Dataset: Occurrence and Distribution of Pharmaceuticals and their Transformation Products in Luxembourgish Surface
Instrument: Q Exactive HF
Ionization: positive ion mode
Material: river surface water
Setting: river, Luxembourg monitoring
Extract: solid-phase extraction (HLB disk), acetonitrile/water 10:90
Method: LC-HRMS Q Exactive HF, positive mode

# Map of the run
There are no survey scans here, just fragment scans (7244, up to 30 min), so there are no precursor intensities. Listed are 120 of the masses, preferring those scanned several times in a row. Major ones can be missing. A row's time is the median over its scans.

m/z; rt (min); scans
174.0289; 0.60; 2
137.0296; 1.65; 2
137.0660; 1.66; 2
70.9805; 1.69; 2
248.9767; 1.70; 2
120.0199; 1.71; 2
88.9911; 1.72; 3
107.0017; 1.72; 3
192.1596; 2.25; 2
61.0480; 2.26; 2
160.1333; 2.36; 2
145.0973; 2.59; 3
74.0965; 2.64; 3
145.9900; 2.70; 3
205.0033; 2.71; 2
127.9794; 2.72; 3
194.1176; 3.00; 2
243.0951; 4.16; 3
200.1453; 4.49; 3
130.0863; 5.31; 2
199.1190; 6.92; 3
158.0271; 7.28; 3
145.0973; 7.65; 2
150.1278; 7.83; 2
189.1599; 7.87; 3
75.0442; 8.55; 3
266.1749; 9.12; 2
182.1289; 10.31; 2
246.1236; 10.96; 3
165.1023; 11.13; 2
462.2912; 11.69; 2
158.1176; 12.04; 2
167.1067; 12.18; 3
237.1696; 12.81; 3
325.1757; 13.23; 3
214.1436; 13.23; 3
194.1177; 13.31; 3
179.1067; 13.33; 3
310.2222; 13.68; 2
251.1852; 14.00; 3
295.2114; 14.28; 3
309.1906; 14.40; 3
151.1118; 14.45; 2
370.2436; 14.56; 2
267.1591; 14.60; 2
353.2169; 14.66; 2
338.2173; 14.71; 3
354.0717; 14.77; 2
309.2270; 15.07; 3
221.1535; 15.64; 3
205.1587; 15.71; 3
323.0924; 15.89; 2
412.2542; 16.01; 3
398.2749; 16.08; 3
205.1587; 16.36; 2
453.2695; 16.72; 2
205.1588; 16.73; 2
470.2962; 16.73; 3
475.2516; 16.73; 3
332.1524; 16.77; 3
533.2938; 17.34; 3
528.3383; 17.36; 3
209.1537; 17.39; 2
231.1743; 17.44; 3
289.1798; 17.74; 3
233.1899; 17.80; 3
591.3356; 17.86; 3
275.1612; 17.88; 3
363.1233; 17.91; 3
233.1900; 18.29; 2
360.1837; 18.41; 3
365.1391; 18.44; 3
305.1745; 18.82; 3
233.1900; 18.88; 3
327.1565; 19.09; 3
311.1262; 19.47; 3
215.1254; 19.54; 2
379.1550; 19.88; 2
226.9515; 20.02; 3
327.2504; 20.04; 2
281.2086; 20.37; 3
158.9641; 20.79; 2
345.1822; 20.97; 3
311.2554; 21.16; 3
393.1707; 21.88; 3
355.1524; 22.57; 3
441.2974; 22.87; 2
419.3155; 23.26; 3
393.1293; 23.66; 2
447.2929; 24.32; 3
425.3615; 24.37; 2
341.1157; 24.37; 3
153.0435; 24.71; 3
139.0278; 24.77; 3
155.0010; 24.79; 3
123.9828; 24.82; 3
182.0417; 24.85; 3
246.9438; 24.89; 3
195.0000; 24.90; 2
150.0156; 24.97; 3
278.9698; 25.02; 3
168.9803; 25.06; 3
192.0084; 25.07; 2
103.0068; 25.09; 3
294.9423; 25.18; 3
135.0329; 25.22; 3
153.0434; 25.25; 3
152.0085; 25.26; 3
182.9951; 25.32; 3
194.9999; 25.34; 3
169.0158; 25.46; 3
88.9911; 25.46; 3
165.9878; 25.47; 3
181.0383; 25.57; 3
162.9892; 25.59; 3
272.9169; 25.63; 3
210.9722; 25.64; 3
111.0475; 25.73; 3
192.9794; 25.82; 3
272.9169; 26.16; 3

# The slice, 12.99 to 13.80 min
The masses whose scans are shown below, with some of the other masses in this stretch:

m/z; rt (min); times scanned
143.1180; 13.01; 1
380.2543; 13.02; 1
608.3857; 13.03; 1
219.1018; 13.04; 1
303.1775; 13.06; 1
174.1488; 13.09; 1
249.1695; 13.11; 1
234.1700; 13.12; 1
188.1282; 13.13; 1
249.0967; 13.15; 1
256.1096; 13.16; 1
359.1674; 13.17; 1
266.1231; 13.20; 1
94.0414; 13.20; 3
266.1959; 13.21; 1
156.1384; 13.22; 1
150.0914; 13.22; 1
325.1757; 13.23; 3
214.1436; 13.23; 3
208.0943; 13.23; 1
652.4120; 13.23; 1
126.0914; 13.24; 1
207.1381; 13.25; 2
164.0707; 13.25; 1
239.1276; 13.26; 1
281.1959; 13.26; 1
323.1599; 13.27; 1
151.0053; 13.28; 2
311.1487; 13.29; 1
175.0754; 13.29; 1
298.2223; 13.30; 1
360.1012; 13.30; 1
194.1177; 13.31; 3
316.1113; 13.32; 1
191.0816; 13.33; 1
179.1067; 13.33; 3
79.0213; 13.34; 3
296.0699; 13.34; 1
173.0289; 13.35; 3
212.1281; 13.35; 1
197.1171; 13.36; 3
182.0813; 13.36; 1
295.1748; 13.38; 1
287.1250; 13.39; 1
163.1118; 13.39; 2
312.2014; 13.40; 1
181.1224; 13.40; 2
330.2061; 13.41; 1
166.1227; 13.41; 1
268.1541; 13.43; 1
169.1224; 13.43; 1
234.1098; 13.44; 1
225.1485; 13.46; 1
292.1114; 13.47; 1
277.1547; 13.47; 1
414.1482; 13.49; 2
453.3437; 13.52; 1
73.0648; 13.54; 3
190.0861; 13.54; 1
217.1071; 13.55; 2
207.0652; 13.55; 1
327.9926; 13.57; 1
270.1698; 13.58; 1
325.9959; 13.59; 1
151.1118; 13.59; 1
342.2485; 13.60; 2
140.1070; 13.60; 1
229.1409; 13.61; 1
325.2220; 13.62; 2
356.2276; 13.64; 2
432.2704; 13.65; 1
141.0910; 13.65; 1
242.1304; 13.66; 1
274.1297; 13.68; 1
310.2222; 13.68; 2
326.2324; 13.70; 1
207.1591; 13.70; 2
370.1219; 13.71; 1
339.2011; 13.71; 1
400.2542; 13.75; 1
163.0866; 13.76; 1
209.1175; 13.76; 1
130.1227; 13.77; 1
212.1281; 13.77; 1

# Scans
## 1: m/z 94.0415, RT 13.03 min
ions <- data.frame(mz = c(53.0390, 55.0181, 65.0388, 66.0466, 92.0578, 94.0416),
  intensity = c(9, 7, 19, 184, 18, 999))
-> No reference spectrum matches. No confident formula. Mass differences fit CO to 66.0466. Small ions: 65.0388 C5H5+, 53.0390 C4H5+.

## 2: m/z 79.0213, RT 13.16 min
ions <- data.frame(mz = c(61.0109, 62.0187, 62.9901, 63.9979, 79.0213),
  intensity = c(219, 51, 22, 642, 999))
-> Dimethyl sulfoxide, C[S+](C)[O-]; C2H6OS, [M+H]+. No standard was run.
Peak formulas, by exact mass:
- m/z 61.0109 C2H5S+ (loss of H2O)
- m/z 79.0213 C2H7OS+ (precursor)
Chance of each structure for C2H6OS [M+H]+:
- 0.90 Dimethyl sulfoxide, C[S+](C)[O-]
- 0.10 something else

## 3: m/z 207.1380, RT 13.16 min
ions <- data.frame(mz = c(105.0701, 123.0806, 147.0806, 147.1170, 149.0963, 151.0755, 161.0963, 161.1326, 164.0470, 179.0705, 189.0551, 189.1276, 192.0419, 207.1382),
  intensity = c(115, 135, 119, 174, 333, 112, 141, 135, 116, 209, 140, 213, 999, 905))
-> The ion is C13H19O2+.
Peak formulas, by exact mass:
- m/z 105.0701 C8H9+
- m/z 123.0806 C8H11O+ (loss of C5H8O)
- m/z 147.0806 C10H11O+ (loss of C3H8O)
- m/z 147.1170 C11H15+ (loss of C2H4O2)
- m/z 149.0963 C10H13O+ (loss of C3H6O)
- m/z 151.0755 C9H11O2+ (loss of C4H8)
- m/z 161.0963 C11H13O+ (loss of C2H6O)
- m/z 161.1326 C12H17+ (loss of CH2O2)
- m/z 189.1276 C13H17O+ (loss of H2O)
- m/z 207.1382 C13H19O2+ (precursor)

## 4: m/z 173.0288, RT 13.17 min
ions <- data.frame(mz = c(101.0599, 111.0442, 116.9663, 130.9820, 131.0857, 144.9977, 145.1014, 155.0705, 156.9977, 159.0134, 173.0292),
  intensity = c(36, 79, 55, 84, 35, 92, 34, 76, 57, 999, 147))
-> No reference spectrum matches. No confident formula. Small ions: 111.0442 C6H7O2+.

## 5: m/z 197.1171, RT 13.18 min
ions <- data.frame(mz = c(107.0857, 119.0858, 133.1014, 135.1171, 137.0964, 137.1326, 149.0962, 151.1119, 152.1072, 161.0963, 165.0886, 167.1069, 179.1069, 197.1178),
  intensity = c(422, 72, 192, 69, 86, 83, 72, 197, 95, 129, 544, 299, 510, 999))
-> The ion is C11H17O3+.
Peak formulas, by exact mass:
- m/z 107.0857 C8H11+ (loss of C3H6O3)
- m/z 119.0858 C9H11+ (loss of C2H6O3)
- m/z 133.1014 C10H13+ (loss of CH2O2 + H2O)
- m/z 135.1171 C10H15+ (loss of CH2O3)
- m/z 137.0964 C9H13O+ (loss of C2H4O2)
- m/z 149.0962 C10H13O+ (loss of CH4O2)
- m/z 151.1119 C10H15O+ (loss of CH2O2)
- m/z 161.0963 C11H13O+ (loss of 2 H2O)
- m/z 167.1069 C10H15O2+ (loss of CH2O)
- m/z 179.1069 C11H15O2+ (loss of H2O)
- m/z 197.1178 C11H17O3+ (precursor)

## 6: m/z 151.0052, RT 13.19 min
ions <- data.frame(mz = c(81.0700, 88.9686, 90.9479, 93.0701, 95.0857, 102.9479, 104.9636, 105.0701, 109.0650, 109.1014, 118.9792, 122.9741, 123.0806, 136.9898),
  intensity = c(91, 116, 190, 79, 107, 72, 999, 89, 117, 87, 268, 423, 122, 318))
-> Likely inorganic or metal-containing ion.

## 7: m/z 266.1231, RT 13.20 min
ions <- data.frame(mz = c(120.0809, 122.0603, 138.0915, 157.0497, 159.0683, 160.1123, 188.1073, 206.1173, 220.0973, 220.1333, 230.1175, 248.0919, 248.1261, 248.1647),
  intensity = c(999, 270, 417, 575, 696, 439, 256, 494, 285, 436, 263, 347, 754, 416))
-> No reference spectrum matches. No confident formula. Small ions: 160.1123 C11H14N+, 122.0603 C7H8NO+.

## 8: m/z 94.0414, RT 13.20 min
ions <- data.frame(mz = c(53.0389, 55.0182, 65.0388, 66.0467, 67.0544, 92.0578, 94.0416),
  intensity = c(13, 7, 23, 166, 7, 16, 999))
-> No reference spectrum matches. No confident formula. Mass differences fit CO to 66.0467. Small ions: 65.0388 C5H5+, 53.0389 C4H5+.

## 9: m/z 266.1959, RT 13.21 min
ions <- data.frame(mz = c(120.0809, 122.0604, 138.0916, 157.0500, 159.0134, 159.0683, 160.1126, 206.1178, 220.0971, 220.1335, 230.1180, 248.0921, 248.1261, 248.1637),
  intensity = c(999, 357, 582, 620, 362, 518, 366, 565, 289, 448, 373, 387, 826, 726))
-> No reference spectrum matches. No confident formula. Small ions: 120.0809 C8H10N+.

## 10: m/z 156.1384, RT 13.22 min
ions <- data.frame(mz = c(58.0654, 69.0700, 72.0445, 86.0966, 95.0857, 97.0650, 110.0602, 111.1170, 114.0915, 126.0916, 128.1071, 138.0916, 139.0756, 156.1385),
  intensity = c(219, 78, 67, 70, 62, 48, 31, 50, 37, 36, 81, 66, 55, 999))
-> C9H18NO+; most likely C9H17NO as [M+H]+. No structure assigned.
Peak formulas, by exact mass:
- m/z 58.0654 C3H8N+ (loss of C6H10O)
- m/z 69.0700 C5H9+ (loss of C4H9NO)
- m/z 72.0445 C3H6NO+ (loss of C6H12)
- m/z 86.0966 C5H12N+ (loss of C4H6O)
- m/z 95.0857 C7H11+ (loss of C2H7NO)
- m/z 97.0650 C6H9O+ (loss of C3H9N)
- m/z 111.1170 C8H15+ (loss of CH3NO)
- m/z 114.0915 C6H12NO+ (loss of C3H6)
- m/z 126.0916 C7H12NO+ (loss of C2H6)
- m/z 128.1071 C7H14NO+ (loss of C2H4)
- m/z 156.1385 C9H18NO+ (precursor)

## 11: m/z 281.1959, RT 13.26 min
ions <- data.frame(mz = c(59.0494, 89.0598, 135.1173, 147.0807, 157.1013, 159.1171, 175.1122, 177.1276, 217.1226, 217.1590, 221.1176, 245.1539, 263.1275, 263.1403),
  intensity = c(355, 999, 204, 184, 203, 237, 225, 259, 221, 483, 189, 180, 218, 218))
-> C13H29O6+; most likely C13H28O6 as [M+H]+. No structure assigned. Likely class: Organooxygen compounds. A better scan would help confirm this.
Peak formulas, by exact mass:
- m/z 59.0494 C3H7O+
- m/z 89.0598 C4H9O2+
- m/z 135.1173 C10H15+
- m/z 147.0807 C10H11O+
- m/z 177.1276 C12H17O+
Chance of each structure for C13H28O6 [M+H]+:
- 0.05 CC(O)COC(C)COC(C)COCCOCCO (in silico)
- 0.05 CC(CO)OCC(C)OCC(C)OCCOCCO (in silico)
- 0.90 something else

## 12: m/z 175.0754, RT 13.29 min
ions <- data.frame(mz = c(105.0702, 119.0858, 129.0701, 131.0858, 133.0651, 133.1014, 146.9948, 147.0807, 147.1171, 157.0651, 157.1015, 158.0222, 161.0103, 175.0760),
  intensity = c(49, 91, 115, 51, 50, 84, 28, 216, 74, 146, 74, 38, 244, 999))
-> The ion is C11H11O2+.
Peak formulas, by exact mass:
- m/z 105.0702 C8H9+ (loss of C3H2O2)
- m/z 119.0858 C9H11+ (loss of C2O2)
- m/z 129.0701 C10H9+ (loss of CH2O2)
- m/z 131.0858 C10H11+ (loss of CO2)
- m/z 133.0651 C9H9O+ (loss of C2H2O)
- m/z 147.0807 C10H11O+ (loss of CO)
- m/z 157.0651 C11H9O+ (loss of H2O)
- m/z 175.0760 C11H11O2+ (precursor)

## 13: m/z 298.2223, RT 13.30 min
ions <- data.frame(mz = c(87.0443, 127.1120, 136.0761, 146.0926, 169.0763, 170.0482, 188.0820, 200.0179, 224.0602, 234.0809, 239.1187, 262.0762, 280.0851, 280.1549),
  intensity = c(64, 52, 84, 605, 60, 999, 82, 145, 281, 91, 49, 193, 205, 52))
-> Best ion formula, uncertain: C13H32NO6+. Another ion of the same compound would help confirm this.

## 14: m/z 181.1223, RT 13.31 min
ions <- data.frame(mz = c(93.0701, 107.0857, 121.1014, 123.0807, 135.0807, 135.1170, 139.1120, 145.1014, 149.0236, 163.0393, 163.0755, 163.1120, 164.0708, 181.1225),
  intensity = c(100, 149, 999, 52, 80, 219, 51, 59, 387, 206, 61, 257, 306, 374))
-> C11H17O2+; most likely C11H16O2 as [M+H]+. No structure assigned.
Peak formulas, by exact mass:
- m/z 93.0701 C7H9+ (loss of C4H8O2)
- m/z 107.0857 C8H11+ (loss of C3H6O2)
- m/z 121.1014 C9H13+ (loss of C2H4O2)
- m/z 123.0807 C8H11O+ (loss of C3H6O)
- m/z 135.0807 C9H11O+ (loss of C2H6O)
- m/z 135.1170 C10H15+ (loss of CH2O2)
- m/z 139.1120 C9H15O+ (loss of C2H2O)
- m/z 145.1014 C11H13+ (loss of 2 H2O)
- m/z 163.1120 C11H15O+ (loss of H2O)
- m/z 181.1225 C11H17O2+ (precursor)
Chance of each structure for C11H16O2 [M+H]+:
- 0.11 Dihydroactinidiolide, CC1(C)CCCC2(C)OC(=O)C=C12
- 0.89 something else

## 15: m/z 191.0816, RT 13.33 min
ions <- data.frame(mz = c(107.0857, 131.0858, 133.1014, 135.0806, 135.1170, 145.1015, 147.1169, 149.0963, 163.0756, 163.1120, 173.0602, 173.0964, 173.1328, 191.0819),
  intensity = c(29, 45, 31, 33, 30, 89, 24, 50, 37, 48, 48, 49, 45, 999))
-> Best ion formula, uncertain: C10H11N2O2+.

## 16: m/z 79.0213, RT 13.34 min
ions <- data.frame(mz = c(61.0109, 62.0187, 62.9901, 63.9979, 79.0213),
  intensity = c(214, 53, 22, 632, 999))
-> Dimethyl sulfoxide, C[S+](C)[O-]; C2H6OS, [M+H]+. No standard was run.
Peak formulas, by exact mass:
- m/z 61.0109 C2H5S+ (loss of H2O)
- m/z 79.0213 C2H7OS+ (precursor)
Chance of each structure for C2H6OS [M+H]+:
- 0.90 Dimethyl sulfoxide, C[S+](C)[O-]
- 0.10 something else

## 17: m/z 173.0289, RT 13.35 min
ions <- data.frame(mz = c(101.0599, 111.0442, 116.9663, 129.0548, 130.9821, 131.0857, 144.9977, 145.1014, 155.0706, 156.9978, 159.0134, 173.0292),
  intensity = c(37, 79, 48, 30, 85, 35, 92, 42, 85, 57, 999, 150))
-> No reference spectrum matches. No confident formula.

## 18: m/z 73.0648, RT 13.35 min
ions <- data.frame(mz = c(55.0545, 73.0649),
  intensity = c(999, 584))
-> C4H9O+; most likely C4H8O as [M+H]+. No structure assigned. Likely class: Organooxygen compounds.
Peak formulas, by exact mass:
- m/z 55.0545 C4H7+ (loss of H2O)
- m/z 73.0649 C4H9O+ (precursor)
Chance of each structure for C4H8O [M+H]+:
- 0.47 Butanone, CCC(C)=O
- 0.11 2-methylpropanal, CC(C)C=O
- 0.42 something else

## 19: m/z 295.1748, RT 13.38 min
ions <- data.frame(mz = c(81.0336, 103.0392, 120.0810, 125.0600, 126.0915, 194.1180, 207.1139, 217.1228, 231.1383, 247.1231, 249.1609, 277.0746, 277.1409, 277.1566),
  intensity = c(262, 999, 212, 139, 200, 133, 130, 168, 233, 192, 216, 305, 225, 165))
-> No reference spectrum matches. No confident formula. Small ions: 126.0915 C7H12NO+, 125.0600 C7H9O2+, 120.0810 C8H10N+, 103.0392 C4H7O3+, 81.0336 C5H5O+.

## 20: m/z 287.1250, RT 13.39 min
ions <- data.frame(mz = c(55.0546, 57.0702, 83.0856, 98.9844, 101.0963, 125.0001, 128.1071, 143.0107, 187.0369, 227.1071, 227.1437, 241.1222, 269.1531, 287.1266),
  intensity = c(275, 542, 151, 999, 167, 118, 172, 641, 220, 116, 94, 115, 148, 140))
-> C10H24O7P+; most likely C10H23O7P as [M+H]+. No structure assigned. Likely class: Organic phosphoric acids and derivatives.
Peak formulas, by exact mass:
- m/z 55.0546 C4H7+
- m/z 57.0702 C4H9+
- m/z 83.0856 C6H11+
- m/z 98.9844 H4O4P+
- m/z 101.0963 C6H13O+
- m/z 125.0001 C2H6O4P+
- m/z 143.0107 C2H8O5P+
- m/z 187.0369 C4H12O6P+
- m/z 287.1266 C10H24O7P+ (precursor)
Chance of each structure for C10H23O7P [M+H]+:
- 0.07 CCCCOCCOP(=O)(OCCO)OCCO (in silico)
- 0.04 CCCCOCCOP(=O)(O)OCCOCCO (in silico)
- 0.89 something else

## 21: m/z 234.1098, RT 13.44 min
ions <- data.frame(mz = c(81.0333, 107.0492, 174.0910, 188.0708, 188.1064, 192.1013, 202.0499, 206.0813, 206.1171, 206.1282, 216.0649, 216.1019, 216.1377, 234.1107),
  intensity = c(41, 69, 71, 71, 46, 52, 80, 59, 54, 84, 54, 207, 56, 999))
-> The ion is C11H17NNaO3+. Another ion of the same compound would help confirm this.

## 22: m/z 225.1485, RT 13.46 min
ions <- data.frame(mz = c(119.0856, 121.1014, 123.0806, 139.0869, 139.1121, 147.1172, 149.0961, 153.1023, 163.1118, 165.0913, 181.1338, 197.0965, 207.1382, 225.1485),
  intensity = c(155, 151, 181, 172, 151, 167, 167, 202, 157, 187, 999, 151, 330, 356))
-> The ion is C13H21O3+.
Peak formulas, by exact mass:
- m/z 119.0856 C9H11+
- m/z 121.1014 C9H13+
- m/z 123.0806 C8H11O+
- m/z 139.1121 C9H15O+ (loss of C4H6O2)
- m/z 147.1172 C11H15+ (loss of C2H6O3)
- m/z 149.0961 C10H13O+ (loss of C3H8O2)
- m/z 163.1118 C11H15O+ (loss of C2H6O2)
- m/z 165.0913 C10H13O2+ (loss of C3H8O)
- m/z 207.1382 C13H19O2+ (loss of H2O)
- m/z 225.1485 C13H21O3+ (precursor)

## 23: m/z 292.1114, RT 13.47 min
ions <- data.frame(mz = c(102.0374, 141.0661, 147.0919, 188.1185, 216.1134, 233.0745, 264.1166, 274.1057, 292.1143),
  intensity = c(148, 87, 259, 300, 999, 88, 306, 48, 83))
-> C14H18N3O2S+; most likely C14H17N3O2S as [M+H]+. No structure assigned.
Peak formulas, by exact mass:
- m/z 102.0374 C4H8NS+
- m/z 141.0661 C6H9N2O2+
- m/z 147.0919 C9H11N2+
- m/z 188.1185 C11H14N3+
- m/z 216.1134 C12H14N3O+ (loss of C2H4OS)
- m/z 233.0745 C12H13N2OS+ (loss of C2H5NO)
- m/z 264.1166 C13H18N3OS+ (loss of CO)
- m/z 292.1143 C14H18N3O2S+ (precursor)

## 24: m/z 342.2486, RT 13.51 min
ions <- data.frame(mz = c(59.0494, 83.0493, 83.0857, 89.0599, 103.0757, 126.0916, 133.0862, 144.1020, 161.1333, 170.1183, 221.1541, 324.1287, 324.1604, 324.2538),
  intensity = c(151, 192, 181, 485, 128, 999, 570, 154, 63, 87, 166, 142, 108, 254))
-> Best ion formula, uncertain: C15H36NO7+. Likely class: Organooxygen compounds. A better scan would help confirm this.
Peak formulas, by exact mass:
- m/z 59.0494 C3H7O+
- m/z 83.0493 C5H7O+
- m/z 83.0857 C6H11+
- m/z 89.0599 C4H9O2+
- m/z 103.0757 C5H11O2+
- m/z 133.0862 C6H13O3+
- m/z 161.1333 C12H17+
- m/z 170.1183 C9H16NO2+

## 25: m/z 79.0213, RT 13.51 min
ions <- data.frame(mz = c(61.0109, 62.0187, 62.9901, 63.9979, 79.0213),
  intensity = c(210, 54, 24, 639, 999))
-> Dimethyl sulfoxide, C[S+](C)[O-]; C2H6OS, [M+H]+. No standard was run.
Peak formulas, by exact mass:
- m/z 61.0109 C2H5S+ (loss of H2O)
- m/z 79.0213 C2H7OS+ (precursor)
Chance of each structure for C2H6OS [M+H]+:
- 0.90 Dimethyl sulfoxide, C[S+](C)[O-]
- 0.10 something else

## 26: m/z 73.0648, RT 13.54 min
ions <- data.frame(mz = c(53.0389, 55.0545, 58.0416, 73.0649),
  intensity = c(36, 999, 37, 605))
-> C4H9O+; most likely C4H8O as [M+H]+. No structure assigned. Likely class: Organooxygen compounds.
Peak formulas, by exact mass:
- m/z 55.0545 C4H7+ (loss of H2O)
- m/z 73.0649 C4H9O+ (precursor)
Chance of each structure for C4H8O [M+H]+:
- 0.47 Butanone, CCC(C)=O
- 0.11 2-methylpropanal, CC(C)C=O
- 0.42 something else

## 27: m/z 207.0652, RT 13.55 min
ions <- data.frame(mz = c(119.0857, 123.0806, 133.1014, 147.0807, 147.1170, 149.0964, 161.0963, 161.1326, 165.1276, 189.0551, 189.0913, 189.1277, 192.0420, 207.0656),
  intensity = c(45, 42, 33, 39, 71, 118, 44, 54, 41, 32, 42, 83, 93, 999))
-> C11H11O4+; most likely C11H10O4 as [M+H]+. No structure assigned.

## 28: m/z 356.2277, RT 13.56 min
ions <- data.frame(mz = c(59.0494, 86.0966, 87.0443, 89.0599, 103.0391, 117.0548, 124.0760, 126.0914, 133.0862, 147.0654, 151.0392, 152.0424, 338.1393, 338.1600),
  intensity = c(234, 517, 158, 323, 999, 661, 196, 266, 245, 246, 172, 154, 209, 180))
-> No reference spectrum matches. Ranked ion formulas (unconfirmed): C15H34NO8+, score 0.50. Small ions: 133.0862 C6H13O3+, 126.0914 C7H12NO+, 124.0760 C7H10NO+, 117.0548 C5H9O3+, 103.0391 C4H7O3+, 89.0599 C4H9O2+, 87.0443 C4H7O2+, 86.0966 C5H12N+, 59.0494 C3H7O+.

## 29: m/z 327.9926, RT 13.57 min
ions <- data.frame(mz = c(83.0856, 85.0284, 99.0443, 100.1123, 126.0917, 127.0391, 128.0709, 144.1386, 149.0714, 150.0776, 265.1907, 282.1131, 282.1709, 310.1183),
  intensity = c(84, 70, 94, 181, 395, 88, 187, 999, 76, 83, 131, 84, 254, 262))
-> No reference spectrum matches. No confident formula. Small ions: 127.0391 C6H7O3+, 126.0917 C7H12NO+, 100.1123 C6H14N+, 99.0443 C5H7O2+, 85.0284 C4H5O2+, 83.0856 C6H11+.

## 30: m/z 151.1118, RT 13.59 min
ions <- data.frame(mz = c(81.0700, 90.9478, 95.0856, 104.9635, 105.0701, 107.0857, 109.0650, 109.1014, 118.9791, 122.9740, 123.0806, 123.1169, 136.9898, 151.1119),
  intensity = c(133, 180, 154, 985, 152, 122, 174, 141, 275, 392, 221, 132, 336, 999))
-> Best ion formula, uncertain: C10H15O+.

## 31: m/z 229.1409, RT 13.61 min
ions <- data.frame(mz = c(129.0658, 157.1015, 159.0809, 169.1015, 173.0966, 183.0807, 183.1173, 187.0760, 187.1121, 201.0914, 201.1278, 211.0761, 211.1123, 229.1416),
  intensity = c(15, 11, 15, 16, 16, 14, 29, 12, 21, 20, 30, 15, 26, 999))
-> Best ion formula, uncertain: C10H22NaO4+. Another ion of the same compound would help confirm this.

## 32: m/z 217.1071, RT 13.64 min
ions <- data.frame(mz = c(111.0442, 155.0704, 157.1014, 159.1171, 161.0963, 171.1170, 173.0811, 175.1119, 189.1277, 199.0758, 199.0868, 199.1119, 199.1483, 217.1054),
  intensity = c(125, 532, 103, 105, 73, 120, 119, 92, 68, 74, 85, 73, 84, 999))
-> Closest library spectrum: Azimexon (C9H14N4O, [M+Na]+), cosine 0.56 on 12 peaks; too weak to name it. Ranked ion formulas (unconfirmed): C10H17O5+, score 0.41. Small ions: 155.0704 C8H11O3+, 111.0442 C6H7O2+.

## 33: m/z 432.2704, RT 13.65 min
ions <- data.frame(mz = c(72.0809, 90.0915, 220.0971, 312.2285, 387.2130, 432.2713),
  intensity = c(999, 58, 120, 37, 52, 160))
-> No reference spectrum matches. Ranked ion formulas (unconfirmed): C20H38N3O7+, score 0.51. The first would be C20H37N3O7 as [M+H]+. If C20H38N3O7+: assigned ions: 387.2130 C18H31N2O7+, 220.0971 C12H14NO3+, 90.0915 C4H12NO+, 72.0809 C4H10N+.

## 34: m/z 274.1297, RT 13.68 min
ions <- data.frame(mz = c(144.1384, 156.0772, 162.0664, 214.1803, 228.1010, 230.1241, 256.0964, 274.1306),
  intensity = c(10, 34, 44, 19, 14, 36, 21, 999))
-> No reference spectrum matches. No confident formula. Small ions: 156.0772 C6H10N3O2+, 144.1384 C8H18NO+.

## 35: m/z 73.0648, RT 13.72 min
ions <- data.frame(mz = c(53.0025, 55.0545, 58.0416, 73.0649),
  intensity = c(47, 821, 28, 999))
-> C4H9O+; most likely C4H8O as [M+H]+. No structure assigned.
Peak formulas, by exact mass:
- m/z 55.0545 C4H7+ (loss of H2O)
- m/z 73.0649 C4H9O+ (precursor)
Chance of each structure for C4H8O [M+H]+:
- 0.47 Butanone, CCC(C)=O
- 0.11 2-methylpropanal, CC(C)C=O
- 0.42 something else

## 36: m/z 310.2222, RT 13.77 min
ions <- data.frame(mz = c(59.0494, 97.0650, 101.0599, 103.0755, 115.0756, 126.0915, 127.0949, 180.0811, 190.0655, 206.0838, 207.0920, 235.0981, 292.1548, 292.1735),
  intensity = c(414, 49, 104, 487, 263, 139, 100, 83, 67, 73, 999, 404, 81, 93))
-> The ion is C14H32NO6+. A better scan would help confirm this.

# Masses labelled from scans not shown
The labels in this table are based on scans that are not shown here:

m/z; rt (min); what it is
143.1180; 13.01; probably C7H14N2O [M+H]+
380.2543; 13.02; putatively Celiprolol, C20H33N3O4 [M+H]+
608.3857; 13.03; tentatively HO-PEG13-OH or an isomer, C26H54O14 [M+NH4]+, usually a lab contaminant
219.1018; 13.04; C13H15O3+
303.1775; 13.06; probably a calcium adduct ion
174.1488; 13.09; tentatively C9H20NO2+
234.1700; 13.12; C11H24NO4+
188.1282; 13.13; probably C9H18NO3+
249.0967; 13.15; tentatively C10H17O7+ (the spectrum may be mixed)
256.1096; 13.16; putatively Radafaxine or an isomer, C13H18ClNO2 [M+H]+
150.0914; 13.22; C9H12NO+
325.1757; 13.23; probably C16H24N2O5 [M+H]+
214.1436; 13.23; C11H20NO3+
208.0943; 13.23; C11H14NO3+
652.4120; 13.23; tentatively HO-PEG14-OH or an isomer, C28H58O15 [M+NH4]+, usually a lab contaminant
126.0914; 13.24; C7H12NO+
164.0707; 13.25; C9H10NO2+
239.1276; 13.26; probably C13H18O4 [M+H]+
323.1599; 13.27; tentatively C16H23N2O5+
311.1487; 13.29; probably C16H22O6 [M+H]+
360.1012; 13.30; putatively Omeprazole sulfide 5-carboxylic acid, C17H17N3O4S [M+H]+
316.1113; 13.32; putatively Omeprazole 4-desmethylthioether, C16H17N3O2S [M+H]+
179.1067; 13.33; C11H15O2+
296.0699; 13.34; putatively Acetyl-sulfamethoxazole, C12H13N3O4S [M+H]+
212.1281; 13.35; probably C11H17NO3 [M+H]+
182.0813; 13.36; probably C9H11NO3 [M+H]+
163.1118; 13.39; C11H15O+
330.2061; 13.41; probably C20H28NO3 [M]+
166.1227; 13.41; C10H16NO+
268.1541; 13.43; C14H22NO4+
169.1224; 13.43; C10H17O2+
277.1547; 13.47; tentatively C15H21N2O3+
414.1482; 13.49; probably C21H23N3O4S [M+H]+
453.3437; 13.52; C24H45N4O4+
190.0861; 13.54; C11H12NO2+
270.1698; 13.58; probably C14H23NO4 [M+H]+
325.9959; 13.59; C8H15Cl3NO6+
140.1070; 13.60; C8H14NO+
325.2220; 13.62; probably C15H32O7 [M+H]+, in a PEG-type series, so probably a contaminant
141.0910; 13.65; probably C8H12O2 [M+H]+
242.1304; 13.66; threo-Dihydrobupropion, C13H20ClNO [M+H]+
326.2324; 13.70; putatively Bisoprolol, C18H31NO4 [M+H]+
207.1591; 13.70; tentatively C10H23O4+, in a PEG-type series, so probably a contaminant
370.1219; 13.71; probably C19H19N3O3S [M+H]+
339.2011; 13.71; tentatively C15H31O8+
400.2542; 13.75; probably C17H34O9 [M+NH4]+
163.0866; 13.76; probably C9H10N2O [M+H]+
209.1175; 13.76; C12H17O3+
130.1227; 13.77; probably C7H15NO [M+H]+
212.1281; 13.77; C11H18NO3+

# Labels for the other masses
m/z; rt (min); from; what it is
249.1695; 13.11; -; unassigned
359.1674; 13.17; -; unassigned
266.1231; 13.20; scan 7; unassigned
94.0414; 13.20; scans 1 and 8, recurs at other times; unassigned (perhaps background, or a peak's tail)
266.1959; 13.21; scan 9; unassigned
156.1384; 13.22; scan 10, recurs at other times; probably C9H17NO [M+H]+ (perhaps background, or a peak's tail)
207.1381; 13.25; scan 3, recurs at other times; C13H19O2+ (perhaps background, or a peak's tail)
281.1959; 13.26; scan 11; probably C13H28O6 [M+H]+, in a PEG-type series, so probably a contaminant
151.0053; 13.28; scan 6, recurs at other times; probably an inorganic or metal-containing ion (perhaps background, or a peak's tail)
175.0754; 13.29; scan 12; C11H11O2+
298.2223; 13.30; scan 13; tentatively C13H32NO6+
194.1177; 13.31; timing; probably [M+H-H2O]+ of the molecule that gives 212.1281 (C11H17NO3)
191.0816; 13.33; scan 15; tentatively C10H11N2O2+
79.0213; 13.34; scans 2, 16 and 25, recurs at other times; Dimethyl sulfoxide, C2H6OS [M+H]+, usually a lab contaminant (perhaps background, or a peak's tail)
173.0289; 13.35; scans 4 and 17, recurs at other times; unassigned (perhaps background, or a peak's tail)
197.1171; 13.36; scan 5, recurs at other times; C11H17O3+ (perhaps background, or a peak's tail)
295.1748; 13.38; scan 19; unassigned
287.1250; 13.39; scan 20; probably C10H23O7P [M+H]+
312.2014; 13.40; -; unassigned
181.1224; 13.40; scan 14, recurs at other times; probably C11H16O2 [M+H]+ (perhaps background, or a peak's tail)
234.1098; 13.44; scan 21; probably C11H17NNaO3+
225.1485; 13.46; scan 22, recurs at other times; C13H21O3+ (perhaps background, or a peak's tail)
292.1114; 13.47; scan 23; probably C14H17N3O2S [M+H]+
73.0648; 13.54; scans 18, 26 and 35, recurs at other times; probably C4H8O [M+H]+ (perhaps background, or a peak's tail)
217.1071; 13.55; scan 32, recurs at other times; unassigned (perhaps background, or a peak's tail)
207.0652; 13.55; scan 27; probably C11H10O4 [M+H]+
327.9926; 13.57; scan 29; unassigned
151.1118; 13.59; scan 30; tentatively C10H15O+
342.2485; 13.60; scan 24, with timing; probably [M+NH4]+ of the molecule that gives 325.2220 (C15H32O7), in a PEG-type series, so probably a contaminant
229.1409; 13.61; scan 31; tentatively C10H22NaO4+
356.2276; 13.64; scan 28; unassigned
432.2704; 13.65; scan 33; unassigned
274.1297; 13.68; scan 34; unassigned
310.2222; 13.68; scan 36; probably C14H32NO6+

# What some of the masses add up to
- At 13.35 min, 2 masses probably come from one molecule, C11H17NO3: 212.1281 [M+H]+ and 194.1177 [M+H-H2O]+.
- At 13.62 min, 2 masses probably come from one molecule, C15H32O7, in a PEG-type series, so probably a contaminant: 325.2220 [M+H]+ and 342.2485 [M+NH4]+.